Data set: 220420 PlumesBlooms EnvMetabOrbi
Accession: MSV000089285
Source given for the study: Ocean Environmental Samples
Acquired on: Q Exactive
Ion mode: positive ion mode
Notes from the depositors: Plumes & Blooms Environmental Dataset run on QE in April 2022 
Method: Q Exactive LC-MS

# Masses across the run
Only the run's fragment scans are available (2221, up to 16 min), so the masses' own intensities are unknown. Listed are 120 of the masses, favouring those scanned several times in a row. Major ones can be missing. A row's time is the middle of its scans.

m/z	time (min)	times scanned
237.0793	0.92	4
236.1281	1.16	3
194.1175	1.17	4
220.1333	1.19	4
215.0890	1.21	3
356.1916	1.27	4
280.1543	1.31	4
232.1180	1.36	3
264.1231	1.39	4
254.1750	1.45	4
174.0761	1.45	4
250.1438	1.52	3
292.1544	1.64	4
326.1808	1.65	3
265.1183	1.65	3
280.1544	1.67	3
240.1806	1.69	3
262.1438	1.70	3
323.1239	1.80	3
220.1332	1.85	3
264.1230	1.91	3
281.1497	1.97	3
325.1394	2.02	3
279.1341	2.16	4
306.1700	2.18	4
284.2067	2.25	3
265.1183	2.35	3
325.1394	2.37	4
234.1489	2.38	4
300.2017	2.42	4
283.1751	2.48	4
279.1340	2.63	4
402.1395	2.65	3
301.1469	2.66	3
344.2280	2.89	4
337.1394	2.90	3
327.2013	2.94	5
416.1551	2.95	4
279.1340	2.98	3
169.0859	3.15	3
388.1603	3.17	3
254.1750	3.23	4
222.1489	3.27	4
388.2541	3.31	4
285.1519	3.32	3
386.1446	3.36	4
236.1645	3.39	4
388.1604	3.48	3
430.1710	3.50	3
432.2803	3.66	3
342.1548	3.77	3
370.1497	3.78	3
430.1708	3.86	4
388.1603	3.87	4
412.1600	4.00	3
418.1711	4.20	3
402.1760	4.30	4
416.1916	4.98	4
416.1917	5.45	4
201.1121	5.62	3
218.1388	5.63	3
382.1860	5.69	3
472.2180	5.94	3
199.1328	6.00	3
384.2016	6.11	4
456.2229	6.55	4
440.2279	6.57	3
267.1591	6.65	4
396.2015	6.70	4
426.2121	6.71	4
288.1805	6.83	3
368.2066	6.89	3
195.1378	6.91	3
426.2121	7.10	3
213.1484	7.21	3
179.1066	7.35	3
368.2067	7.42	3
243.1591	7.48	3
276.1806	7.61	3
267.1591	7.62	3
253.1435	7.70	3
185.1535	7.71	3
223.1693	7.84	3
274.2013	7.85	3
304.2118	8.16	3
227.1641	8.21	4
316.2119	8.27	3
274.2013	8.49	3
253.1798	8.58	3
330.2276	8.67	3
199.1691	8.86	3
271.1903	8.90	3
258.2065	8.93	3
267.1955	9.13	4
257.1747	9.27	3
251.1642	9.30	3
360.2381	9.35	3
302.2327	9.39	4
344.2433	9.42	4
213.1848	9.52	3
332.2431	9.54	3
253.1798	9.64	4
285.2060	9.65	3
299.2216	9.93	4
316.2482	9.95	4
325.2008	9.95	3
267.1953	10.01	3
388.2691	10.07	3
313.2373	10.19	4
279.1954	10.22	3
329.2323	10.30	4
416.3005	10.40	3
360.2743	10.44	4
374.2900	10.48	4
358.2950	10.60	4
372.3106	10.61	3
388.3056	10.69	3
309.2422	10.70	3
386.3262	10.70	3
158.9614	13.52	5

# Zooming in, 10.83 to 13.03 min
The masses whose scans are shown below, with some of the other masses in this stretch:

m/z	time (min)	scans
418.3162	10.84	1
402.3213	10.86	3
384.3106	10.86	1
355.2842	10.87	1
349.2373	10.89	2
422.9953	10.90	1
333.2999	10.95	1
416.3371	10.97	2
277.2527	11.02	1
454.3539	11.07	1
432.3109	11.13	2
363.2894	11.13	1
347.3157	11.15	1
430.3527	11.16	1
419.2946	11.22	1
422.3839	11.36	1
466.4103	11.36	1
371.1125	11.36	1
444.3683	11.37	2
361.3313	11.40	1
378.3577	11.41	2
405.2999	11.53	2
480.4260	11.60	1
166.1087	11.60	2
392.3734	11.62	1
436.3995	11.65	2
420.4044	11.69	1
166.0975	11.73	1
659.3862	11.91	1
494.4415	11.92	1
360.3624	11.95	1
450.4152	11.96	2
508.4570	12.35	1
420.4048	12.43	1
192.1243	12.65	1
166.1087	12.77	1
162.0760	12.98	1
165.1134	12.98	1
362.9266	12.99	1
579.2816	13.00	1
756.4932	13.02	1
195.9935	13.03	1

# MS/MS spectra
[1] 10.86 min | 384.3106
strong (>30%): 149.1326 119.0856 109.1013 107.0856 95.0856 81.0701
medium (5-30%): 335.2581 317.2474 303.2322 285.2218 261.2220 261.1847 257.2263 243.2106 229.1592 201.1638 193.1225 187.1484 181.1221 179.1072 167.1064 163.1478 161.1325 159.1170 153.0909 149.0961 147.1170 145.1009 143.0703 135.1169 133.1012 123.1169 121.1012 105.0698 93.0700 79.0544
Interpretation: Likely formula C22H38O4 ([M+NH4]+, ion C22H42NO4+). Likely class: Prenol lipids.
Peaks: 335.2581: C21H35O3+; 317.2474: C21H33O2+; 303.2322: C20H31O2+; 285.2218: C20H29O+; 257.2263: C19H29+; 201.1638: C15H21+; 193.1225: C12H17O2+; 187.1484: C14H19+; 181.1221: C11H17O2+; 179.1072: C11H15O2+; 167.1064: C10H15O2+; 163.1478: C12H19+; 161.1325: C12H17+; 159.1170: C12H15+; 153.0909: C9H13O2+; 149.1326: C11H17+; 149.0961: C10H13O+; 147.1170: C11H15+; 145.1009: C11H13+; 143.0703: C7H11O3+; 135.1169: C10H15+; 133.1012: C10H13+; 123.1169: C9H15+; 121.1012: C9H13+; 119.0856: C9H11+; 109.1013: C8H13+; 107.0856: C8H11+; 105.0698: C8H9+; 95.0856: C7H11+; 93.0700: C7H9+; 81.0701: C6H9+; 79.0544: C6H7+

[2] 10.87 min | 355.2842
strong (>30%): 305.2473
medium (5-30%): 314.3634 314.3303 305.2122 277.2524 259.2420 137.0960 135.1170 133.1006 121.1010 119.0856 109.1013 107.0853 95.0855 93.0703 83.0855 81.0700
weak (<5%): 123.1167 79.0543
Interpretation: Likely formula C21H38O4 ([M+H]+, ion C21H39O4+).
Peaks: 305.2473: C20H33O2+; 277.2524: C19H33O+ loss of C2H6O3; 259.2420: C19H31+; 137.0960: C9H13O+; 135.1170: C10H15+; 133.1006: C10H13+; 123.1167: C9H15+; 121.1010: C9H13+; 119.0856: C9H11+; 109.1013: C8H13+; 107.0853: C8H11+; 95.0855: C7H11+; 93.0703: C7H9+; 83.0855: C6H11+; 81.0700: C6H9+; 79.0543: C6H7+

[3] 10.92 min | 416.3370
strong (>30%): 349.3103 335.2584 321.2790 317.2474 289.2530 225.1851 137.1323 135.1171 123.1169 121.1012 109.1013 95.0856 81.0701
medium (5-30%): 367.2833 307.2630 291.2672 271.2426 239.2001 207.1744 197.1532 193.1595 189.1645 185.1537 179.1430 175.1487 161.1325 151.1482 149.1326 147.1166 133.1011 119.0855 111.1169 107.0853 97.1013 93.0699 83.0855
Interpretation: Likely formula C23H42O5 ([M+NH4]+, ion C23H46NO5+).
Peaks: 367.2833: C22H39O4+; 335.2584: C21H35O3+; 321.2790: C21H37O2+; 317.2474: C21H33O2+; 307.2630: C20H35O2+; 289.2530: C20H33O+; 271.2426: C20H31+; 239.2001: C15H27O2+ loss of C8H19NO3; 225.1851: C14H25O2+ loss of C9H21NO3; 207.1744: C14H23O+; 197.1532: C12H21O2+; 193.1595: C13H21O+; 189.1645: C14H21+; 185.1537: C11H21O2+; 179.1430: C12H19O+; 175.1487: C13H19+; 161.1325: C12H17+; 151.1482: C11H19+; 149.1326: C11H17+; 147.1166: C11H15+; 137.1323: C10H17+; 135.1171: C10H15+; 133.1011: C10H13+; 123.1169: C9H15+; 121.1012: C9H13+; 119.0855: C9H11+; 111.1169: C8H15+; 109.1013: C8H13+; 107.0853: C8H11+; 97.1013: C7H13+; 95.0856: C7H11+; 93.0699: C7H9+; 83.0855: C6H11+; 81.0701: C6H9+

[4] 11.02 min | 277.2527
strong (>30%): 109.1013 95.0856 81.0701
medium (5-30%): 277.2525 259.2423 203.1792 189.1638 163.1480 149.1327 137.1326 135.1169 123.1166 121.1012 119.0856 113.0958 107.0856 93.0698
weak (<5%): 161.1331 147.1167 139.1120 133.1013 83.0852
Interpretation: Composition C19H33O+; not identified further.
Peaks: 277.2525: C19H33O+ (precursor); 259.2423: C19H31+ loss of H2O; 203.1792: C15H23+ loss of C4H10O; 189.1638: C14H21+ loss of C5H12O; 163.1480: C12H19+ loss of C7H14O; 161.1331: C12H17+ loss of C7H16O; 149.1327: C11H17+ loss of C8H16O; 147.1167: C11H15+ loss of C8H18O; 139.1120: C9H15O+ loss of C10H18; 137.1326: C10H17+ loss of C9H16O; 135.1169: C10H15+ loss of C9H18O; 133.1013: C10H13+ loss of C9H20O; 123.1166: C9H15+ loss of C10H18O; 121.1012: C9H13+ loss of C10H20O; 119.0856: C9H11+ loss of C10H22O; 113.0958: C7H13O+ loss of C12H20; 109.1013: C8H13+ loss of C11H20O; 107.0856: C8H11+ loss of C11H22O; 95.0856: C7H11+ loss of C12H22O; 93.0698: C7H9+ loss of C12H24O; 83.0852: C6H11+ loss of C13H22O; 81.0701: C6H9+ loss of C13H24O

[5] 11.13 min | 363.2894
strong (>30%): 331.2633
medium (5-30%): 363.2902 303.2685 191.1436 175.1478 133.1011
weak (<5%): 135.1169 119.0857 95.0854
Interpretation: Composition C23H39O3+; not identified further.
Peaks: 363.2902: C23H39O3+ (precursor); 331.2633: C22H35O2+ loss of CH4O; 303.2685: C21H35O+ loss of C2H4O2; 191.1436: C13H19O+ loss of C10H20O2; 175.1478: C13H19+ loss of C10H20O3; 135.1169: C10H15+; 133.1011: C10H13+; 119.0857: C9H11+; 95.0854: C7H11+

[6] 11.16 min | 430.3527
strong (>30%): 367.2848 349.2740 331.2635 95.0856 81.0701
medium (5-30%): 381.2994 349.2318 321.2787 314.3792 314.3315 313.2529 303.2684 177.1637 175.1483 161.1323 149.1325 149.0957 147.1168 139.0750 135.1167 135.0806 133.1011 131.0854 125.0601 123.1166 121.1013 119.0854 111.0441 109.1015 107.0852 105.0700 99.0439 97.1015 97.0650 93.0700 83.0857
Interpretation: Likely formula C24H44O5 ([M+NH4]+, ion C24H48NO5+).
Peaks: 381.2994: C23H41O4+; 367.2848: C22H39O4+; 349.2740: C22H37O3+; 331.2635: C22H35O2+; 321.2787: C21H37O2+; 313.2529: C22H33O+; 303.2684: C21H35O+; 177.1637: C13H21+; 175.1483: C13H19+; 161.1323: C12H17+; 149.1325: C11H17+; 149.0957: C10H13O+; 147.1168: C11H15+; 139.0750: C8H11O2+; 135.1167: C10H15+; 135.0806: C9H11O+; 133.1011: C10H13+; 131.0854: C10H11+; 125.0601: C7H9O2+; 123.1166: C9H15+; 121.1013: C9H13+; 119.0854: C9H11+; 111.0441: C6H7O2+; 109.1015: C8H13+; 107.0852: C8H11+; 105.0700: C8H9+; 99.0439: C5H7O2+; 97.1015: C7H13+; 97.0650: C6H9O+; 95.0856: C7H11+; 93.0700: C7H9+; 83.0857: C6H11+; 81.0701: C6H9+
Structure candidates for C24H44O5 [M+NH4]+, most likely first: CCCCCCCCCCCCCCCCC1(OC)C=CC(CC(=O)OC)OO1, p=17%; something else, p=83%

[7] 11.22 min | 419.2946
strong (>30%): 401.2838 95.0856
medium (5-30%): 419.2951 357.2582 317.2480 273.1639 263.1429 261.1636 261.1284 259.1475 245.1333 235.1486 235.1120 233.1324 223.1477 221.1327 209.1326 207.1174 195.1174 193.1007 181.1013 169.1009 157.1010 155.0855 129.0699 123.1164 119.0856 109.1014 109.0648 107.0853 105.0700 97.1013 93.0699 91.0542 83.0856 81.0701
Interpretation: Composition C29H39O2+; not identified further.
Peaks: 419.2951: C29H39O2+ (precursor); 401.2838: C29H37O+ loss of H2O; 357.2582: C27H33+ loss of C2H6O2; 317.2480: C21H33O2+ loss of C8H6; 273.1639: C21H21+ loss of C8H18O2; 263.1429: C19H19O+ loss of C10H20O; 261.1636: C20H21+ loss of C9H18O2; 261.1284: C19H17O+ loss of C10H22O; 259.1475: C20H19+ loss of C9H20O2; 245.1333: C19H17+ loss of C10H22O2; 235.1486: C18H19+ loss of C11H20O2; 235.1120: C17H15O+ loss of C12H24O; 233.1324: C18H17+ loss of C11H22O2; 223.1477: C17H19+ loss of C12H20O2; 221.1327: C17H17+ loss of C12H22O2; 209.1326: C16H17+; 207.1174: C16H15+; 195.1174: C15H15+; 193.1007: C15H13+; 181.1013: C14H13+; 169.1009: C13H13+; 157.1010: C12H13+; 155.0855: C12H11+; 129.0699: C10H9+; 123.1164: C9H15+; 119.0856: C9H11+; 109.1014: C8H13+; 109.0648: C7H9O+; 107.0853: C8H11+; 105.0700: C8H9+; 97.1013: C7H13+; 95.0856: C7H11+; 93.0699: C7H9+; 91.0542: C7H7+; 83.0856: C6H11+; 81.0701: C6H9+

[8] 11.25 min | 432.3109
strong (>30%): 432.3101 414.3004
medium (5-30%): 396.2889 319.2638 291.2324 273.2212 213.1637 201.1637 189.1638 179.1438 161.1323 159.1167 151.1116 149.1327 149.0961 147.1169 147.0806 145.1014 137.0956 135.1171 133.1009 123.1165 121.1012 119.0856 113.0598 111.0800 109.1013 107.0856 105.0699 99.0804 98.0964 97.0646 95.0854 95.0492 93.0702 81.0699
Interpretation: Composition C26H42NO4+; not identified further.
Peaks: 432.3101: C26H42NO4+ (precursor); 414.3004: C26H40NO3+ loss of H2O; 396.2889: C26H38NO2+ loss of 2 H2O; 319.2638: C21H35O2+ loss of C5H7NO2; 291.2324: C19H31O2+ loss of C7H11NO2; 273.2212: C19H29O+ loss of C7H13NO3; 213.1637: C16H21+; 201.1637: C15H21+; 189.1638: C14H21+; 179.1438: C12H19O+; 161.1323: C12H17+; 159.1167: C12H15+; 151.1116: C10H15O+; 149.1327: C11H17+; 149.0961: C10H13O+; 147.1169: C11H15+; 147.0806: C10H11O+; 145.1014: C11H13+; 137.0956: C9H13O+; 135.1171: C10H15+; 133.1009: C10H13+; 123.1165: C9H15+; 121.1012: C9H13+; 119.0856: C9H11+; 113.0598: C6H9O2+; 111.0800: C7H11O+; 109.1013: C8H13+; 107.0856: C8H11+; 105.0699: C8H9+; 99.0804: C6H11O+; 98.0964: C6H12N+; 97.0646: C6H9O+; 95.0854: C7H11+; 95.0492: C6H7O+; 93.0702: C7H9+; 81.0699: C6H9+

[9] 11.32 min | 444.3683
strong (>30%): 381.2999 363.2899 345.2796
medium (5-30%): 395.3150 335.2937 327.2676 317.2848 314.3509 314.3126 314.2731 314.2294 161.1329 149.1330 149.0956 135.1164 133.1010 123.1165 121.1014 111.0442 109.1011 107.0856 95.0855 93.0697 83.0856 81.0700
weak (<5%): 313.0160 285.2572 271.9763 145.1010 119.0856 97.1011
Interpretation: Composition C25H50NO5+; not identified further.
Peaks: 395.3150: C24H43O4+; 381.2999: C23H41O4+; 363.2899: C23H39O3+; 345.2796: C23H37O2+; 335.2937: C22H39O2+; 327.2676: C23H35O+; 317.2848: C22H37O+; 161.1329: C12H17+; 149.1330: C11H17+; 149.0956: C10H13O+; 145.1010: C11H13+; 135.1164: C10H15+; 133.1010: C10H13+; 123.1165: C9H15+; 121.1014: C9H13+; 119.0856: C9H11+; 111.0442: C6H7O2+; 109.1011: C8H13+; 107.0856: C8H11+; 97.1011: C7H13+; 95.0855: C7H11+; 93.0697: C7H9+; 83.0856: C6H11+; 81.0700: C6H9+

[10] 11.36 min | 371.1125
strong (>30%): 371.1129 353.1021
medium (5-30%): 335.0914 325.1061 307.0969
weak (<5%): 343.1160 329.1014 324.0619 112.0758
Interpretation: Likely formula C20H18O7 ([M+H]+, ion C20H19O7+).
Peaks: 371.1129: C20H19O7+ (precursor); 353.1021: C20H17O6+ loss of H2O; 335.0914: C20H15O5+ loss of 2 H2O; 329.1014: C18H17O6+ loss of C2H2O; 325.1061: C19H17O5+ loss of CH2O2; 307.0969: C19H15O4+ loss of CH2O2 + H2O

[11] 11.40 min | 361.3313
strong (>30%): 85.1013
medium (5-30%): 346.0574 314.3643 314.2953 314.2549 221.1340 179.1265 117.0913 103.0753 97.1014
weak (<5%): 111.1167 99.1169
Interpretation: Likely formula C21H44O4 ([M+H]+, ion C21H45O4+).
Peaks: 117.0913: C6H13O2+; 111.1167: C8H15+; 103.0753: C5H11O2+; 99.1169: C7H15+; 97.1014: C7H13+; 85.1013: C6H13+
Structure candidates for C21H44O4 [M+H]+, most likely first: 2-[2-(2-pentadecoxyethoxy)ethoxy]ethanol, CCCCCCCCCCCCCCCOCCOCCOCCO, p=16%; 1-[1-(1-dodecoxypropan-2-yloxy)propan-2-yloxy]propan-2-ol, CCCCCCCCCCCCOCC(C)OCC(C)OCC(C)O, p=3%; something else, p=81%

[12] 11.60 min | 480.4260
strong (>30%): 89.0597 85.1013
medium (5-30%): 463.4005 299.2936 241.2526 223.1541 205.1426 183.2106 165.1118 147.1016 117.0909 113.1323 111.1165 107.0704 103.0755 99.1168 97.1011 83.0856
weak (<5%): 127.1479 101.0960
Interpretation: Likely formula C26H54O6 ([M+NH4]+, ion C26H58NO6+). Likely class: Organooxygen compounds.
Peaks: 463.4005: C26H55O6+ loss of NH3; 241.2526: C16H33O+; 223.1541: C10H23O5+; 205.1426: C10H21O4+; 183.2106: C13H27+; 165.1118: C7H17O4+; 147.1016: C7H15O3+; 127.1479: C9H19+; 117.0909: C6H13O2+; 113.1323: C8H17+; 111.1165: C8H15+; 107.0704: C4H11O3+; 103.0755: C5H11O2+; 101.0960: C6H13O+; 99.1168: C7H15+; 97.1011: C7H13+; 85.1013: C6H13+; 83.0856: C6H11+
Structure candidates for C26H54O6 [M+NH4]+, most likely first: CCCCCCCCCCCCCOCC(C)OCC(C)OCC(C)OCCOCCO, p=47%; something else, p=53%

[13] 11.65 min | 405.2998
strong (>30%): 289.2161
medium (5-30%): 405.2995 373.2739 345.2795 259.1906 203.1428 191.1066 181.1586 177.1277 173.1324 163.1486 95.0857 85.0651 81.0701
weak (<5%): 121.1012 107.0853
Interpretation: Composition C25H41O4+; not identified further.
Peaks: 405.2995: C25H41O4+ (precursor); 373.2739: C24H37O3+ loss of CH4O; 345.2795: C23H37O2+ loss of C2H4O2; 289.2161: C19H29O2+ loss of C6H12O2; 259.1906: C14H27O4+ loss of C11H14; 203.1428: C14H19O+; 191.1066: C12H15O2+; 181.1586: C12H21O+; 177.1277: C12H17O+; 173.1324: C13H17+; 163.1486: C12H19+; 121.1012: C9H13+; 107.0853: C8H11+; 95.0857: C7H11+; 85.0651: C5H9O+; 81.0701: C6H9+

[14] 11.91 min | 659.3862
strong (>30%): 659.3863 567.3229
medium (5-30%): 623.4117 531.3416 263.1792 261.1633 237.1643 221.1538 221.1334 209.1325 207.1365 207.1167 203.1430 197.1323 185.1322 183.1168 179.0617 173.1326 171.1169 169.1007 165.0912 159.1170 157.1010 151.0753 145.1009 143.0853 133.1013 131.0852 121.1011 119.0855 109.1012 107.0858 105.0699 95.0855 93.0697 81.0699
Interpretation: By mass alone: 173.1326 C13H17+, 171.1169 C13H15+, 169.1007 C13H13+, 165.0912 C10H13O2+, 159.1170 C12H15+, 157.1010 C12H13+, 151.0753 C9H11O2+, 145.1009 C11H13+, 143.0853 C11H11+, 133.1013 C10H13+, 131.0852 C10H11+, 121.1011 C9H13+, 119.0855 C9H11+, 109.1012 C8H13+, 107.0858 C8H11+, 105.0699 C8H9+, 95.0855 C7H11+, 93.0697 C7H9+, 81.0699 C6H9+. Candidate ion formulas, none certain: C41H56O5P+, score 0.22; C31H55N4O11+, score 0.19.

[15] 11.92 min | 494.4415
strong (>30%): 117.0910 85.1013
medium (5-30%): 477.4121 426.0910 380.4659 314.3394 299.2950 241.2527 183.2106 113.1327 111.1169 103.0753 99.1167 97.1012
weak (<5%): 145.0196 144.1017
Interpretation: Likely formula C27H56O6 ([M+NH4]+, ion C27H60NO6+). Likely class: Organooxygen compounds.
Peaks: 241.2527: C16H33O+; 183.2106: C13H27+; 117.0910: C6H13O2+; 113.1327: C8H17+; 111.1169: C8H15+; 103.0753: C5H11O2+; 99.1167: C7H15+; 97.1012: C7H13+; 85.1013: C6H13+

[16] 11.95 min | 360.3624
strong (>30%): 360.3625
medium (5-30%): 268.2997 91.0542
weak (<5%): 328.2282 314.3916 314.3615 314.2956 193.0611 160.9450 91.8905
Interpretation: Composition C25H46N+; not identified further.
Peaks: 360.3625: C25H46N+ (precursor); 268.2997: C18H38N+ loss of C7H8; 91.0542: C7H7+

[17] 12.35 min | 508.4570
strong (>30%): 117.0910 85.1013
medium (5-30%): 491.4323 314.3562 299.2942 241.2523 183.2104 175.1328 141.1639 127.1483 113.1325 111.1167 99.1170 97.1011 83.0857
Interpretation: Likely formula C28H58O6 ([M+NH4]+, ion C28H62NO6+). Likely class: Organooxygen compounds.
Peaks: 241.2523: C16H33O+; 183.2104: C13H27+; 175.1328: C9H19O3+; 141.1639: C10H21+; 127.1483: C9H19+; 117.0910: C6H13O2+; 113.1325: C8H17+; 111.1167: C8H15+; 99.1170: C7H15+; 97.1011: C7H13+; 85.1013: C6H13+; 83.0857: C6H11+
Structure candidates for C28H58O6 [M+NH4]+, most likely first: CCCCCCCCCCCCCOCC(C)OCC(C)OCC(C)OCC(C)OCC(C)O (in silico), p=17%; something else, p=83%

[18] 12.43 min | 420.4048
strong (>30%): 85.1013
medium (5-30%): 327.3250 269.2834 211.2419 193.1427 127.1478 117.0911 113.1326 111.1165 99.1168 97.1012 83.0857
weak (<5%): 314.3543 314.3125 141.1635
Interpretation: Likely formula C24H50O4 ([M+NH4]+, ion C24H54NO4+).
Peaks: 327.3250: C21H43O2+; 211.2419: C15H31+; 193.1427: C9H21O4+; 141.1635: C10H21+; 127.1478: C9H19+; 117.0911: C6H13O2+; 113.1326: C8H17+; 111.1165: C8H15+; 99.1168: C7H15+; 97.1012: C7H13+; 85.1013: C6H13+; 83.0857: C6H11+
Structure candidates for C24H50O4 [M+NH4]+, most likely first: CCCCCCCCCCCCCCCOCC(C)OCC(C)OCC(C)O (in silico), p=15%; 2-[2-(2-pentadecoxypropoxy)propoxy]propan-1-ol, CCCCCCCCCCCCCCCOC(C)COC(C)COC(C)CO, p=5%; something else, p=80%

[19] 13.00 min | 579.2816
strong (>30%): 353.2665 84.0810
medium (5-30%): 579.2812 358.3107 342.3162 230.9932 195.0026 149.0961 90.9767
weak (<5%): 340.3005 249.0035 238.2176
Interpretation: By mass alone: 149.0961 C10H13O+, 84.0810 C5H10N+.

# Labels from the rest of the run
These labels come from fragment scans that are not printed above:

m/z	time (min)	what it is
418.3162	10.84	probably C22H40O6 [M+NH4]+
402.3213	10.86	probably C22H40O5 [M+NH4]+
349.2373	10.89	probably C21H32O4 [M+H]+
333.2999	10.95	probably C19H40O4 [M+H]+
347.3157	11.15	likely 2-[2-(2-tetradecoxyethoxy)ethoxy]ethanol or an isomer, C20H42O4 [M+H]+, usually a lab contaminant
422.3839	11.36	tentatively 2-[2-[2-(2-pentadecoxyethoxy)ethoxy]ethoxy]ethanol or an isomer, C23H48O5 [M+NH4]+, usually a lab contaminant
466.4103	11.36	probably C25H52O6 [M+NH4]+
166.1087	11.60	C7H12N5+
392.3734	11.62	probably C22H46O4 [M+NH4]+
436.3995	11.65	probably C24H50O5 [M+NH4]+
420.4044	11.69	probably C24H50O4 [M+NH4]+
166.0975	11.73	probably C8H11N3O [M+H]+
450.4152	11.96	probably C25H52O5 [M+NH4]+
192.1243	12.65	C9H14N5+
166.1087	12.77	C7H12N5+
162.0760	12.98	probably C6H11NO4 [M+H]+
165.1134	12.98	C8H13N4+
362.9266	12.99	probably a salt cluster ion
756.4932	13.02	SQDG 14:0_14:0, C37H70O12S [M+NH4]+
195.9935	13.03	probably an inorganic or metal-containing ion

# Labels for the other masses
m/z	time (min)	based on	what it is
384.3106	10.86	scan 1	probably C22H38O4 [M+NH4]+
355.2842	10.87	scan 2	probably C21H38O4 [M+H]+
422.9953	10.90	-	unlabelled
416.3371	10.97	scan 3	probably C23H42O5 [M+NH4]+
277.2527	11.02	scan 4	C19H33O+
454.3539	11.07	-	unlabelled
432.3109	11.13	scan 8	C26H42NO4+
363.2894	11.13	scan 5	C23H39O3+
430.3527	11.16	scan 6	probably C24H44O5 [M+NH4]+
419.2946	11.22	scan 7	C29H39O2+
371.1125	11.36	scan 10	probably C20H18O7 [M+H]+
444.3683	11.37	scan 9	C25H50NO5+
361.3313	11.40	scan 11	probably C21H44O4 [M+H]+
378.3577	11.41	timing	probably [M+NH4]+ of the molecule that gives 361.3313 (C21H44O4)
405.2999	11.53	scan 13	C25H41O4+
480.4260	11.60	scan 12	probably C26H54O6 [M+NH4]+
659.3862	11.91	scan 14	unlabelled
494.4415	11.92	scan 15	probably C27H56O6 [M+NH4]+
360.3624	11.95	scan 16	C25H46N+
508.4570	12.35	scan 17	probably C28H58O6 [M+NH4]+
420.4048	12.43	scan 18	probably C24H50O4 [M+NH4]+
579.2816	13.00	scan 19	unlabelled

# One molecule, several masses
- At 11.40 min, 2 masses probably come from one molecule, C21H44O4: 361.3313 [M+H]+ and 378.3577 [M+NH4]+.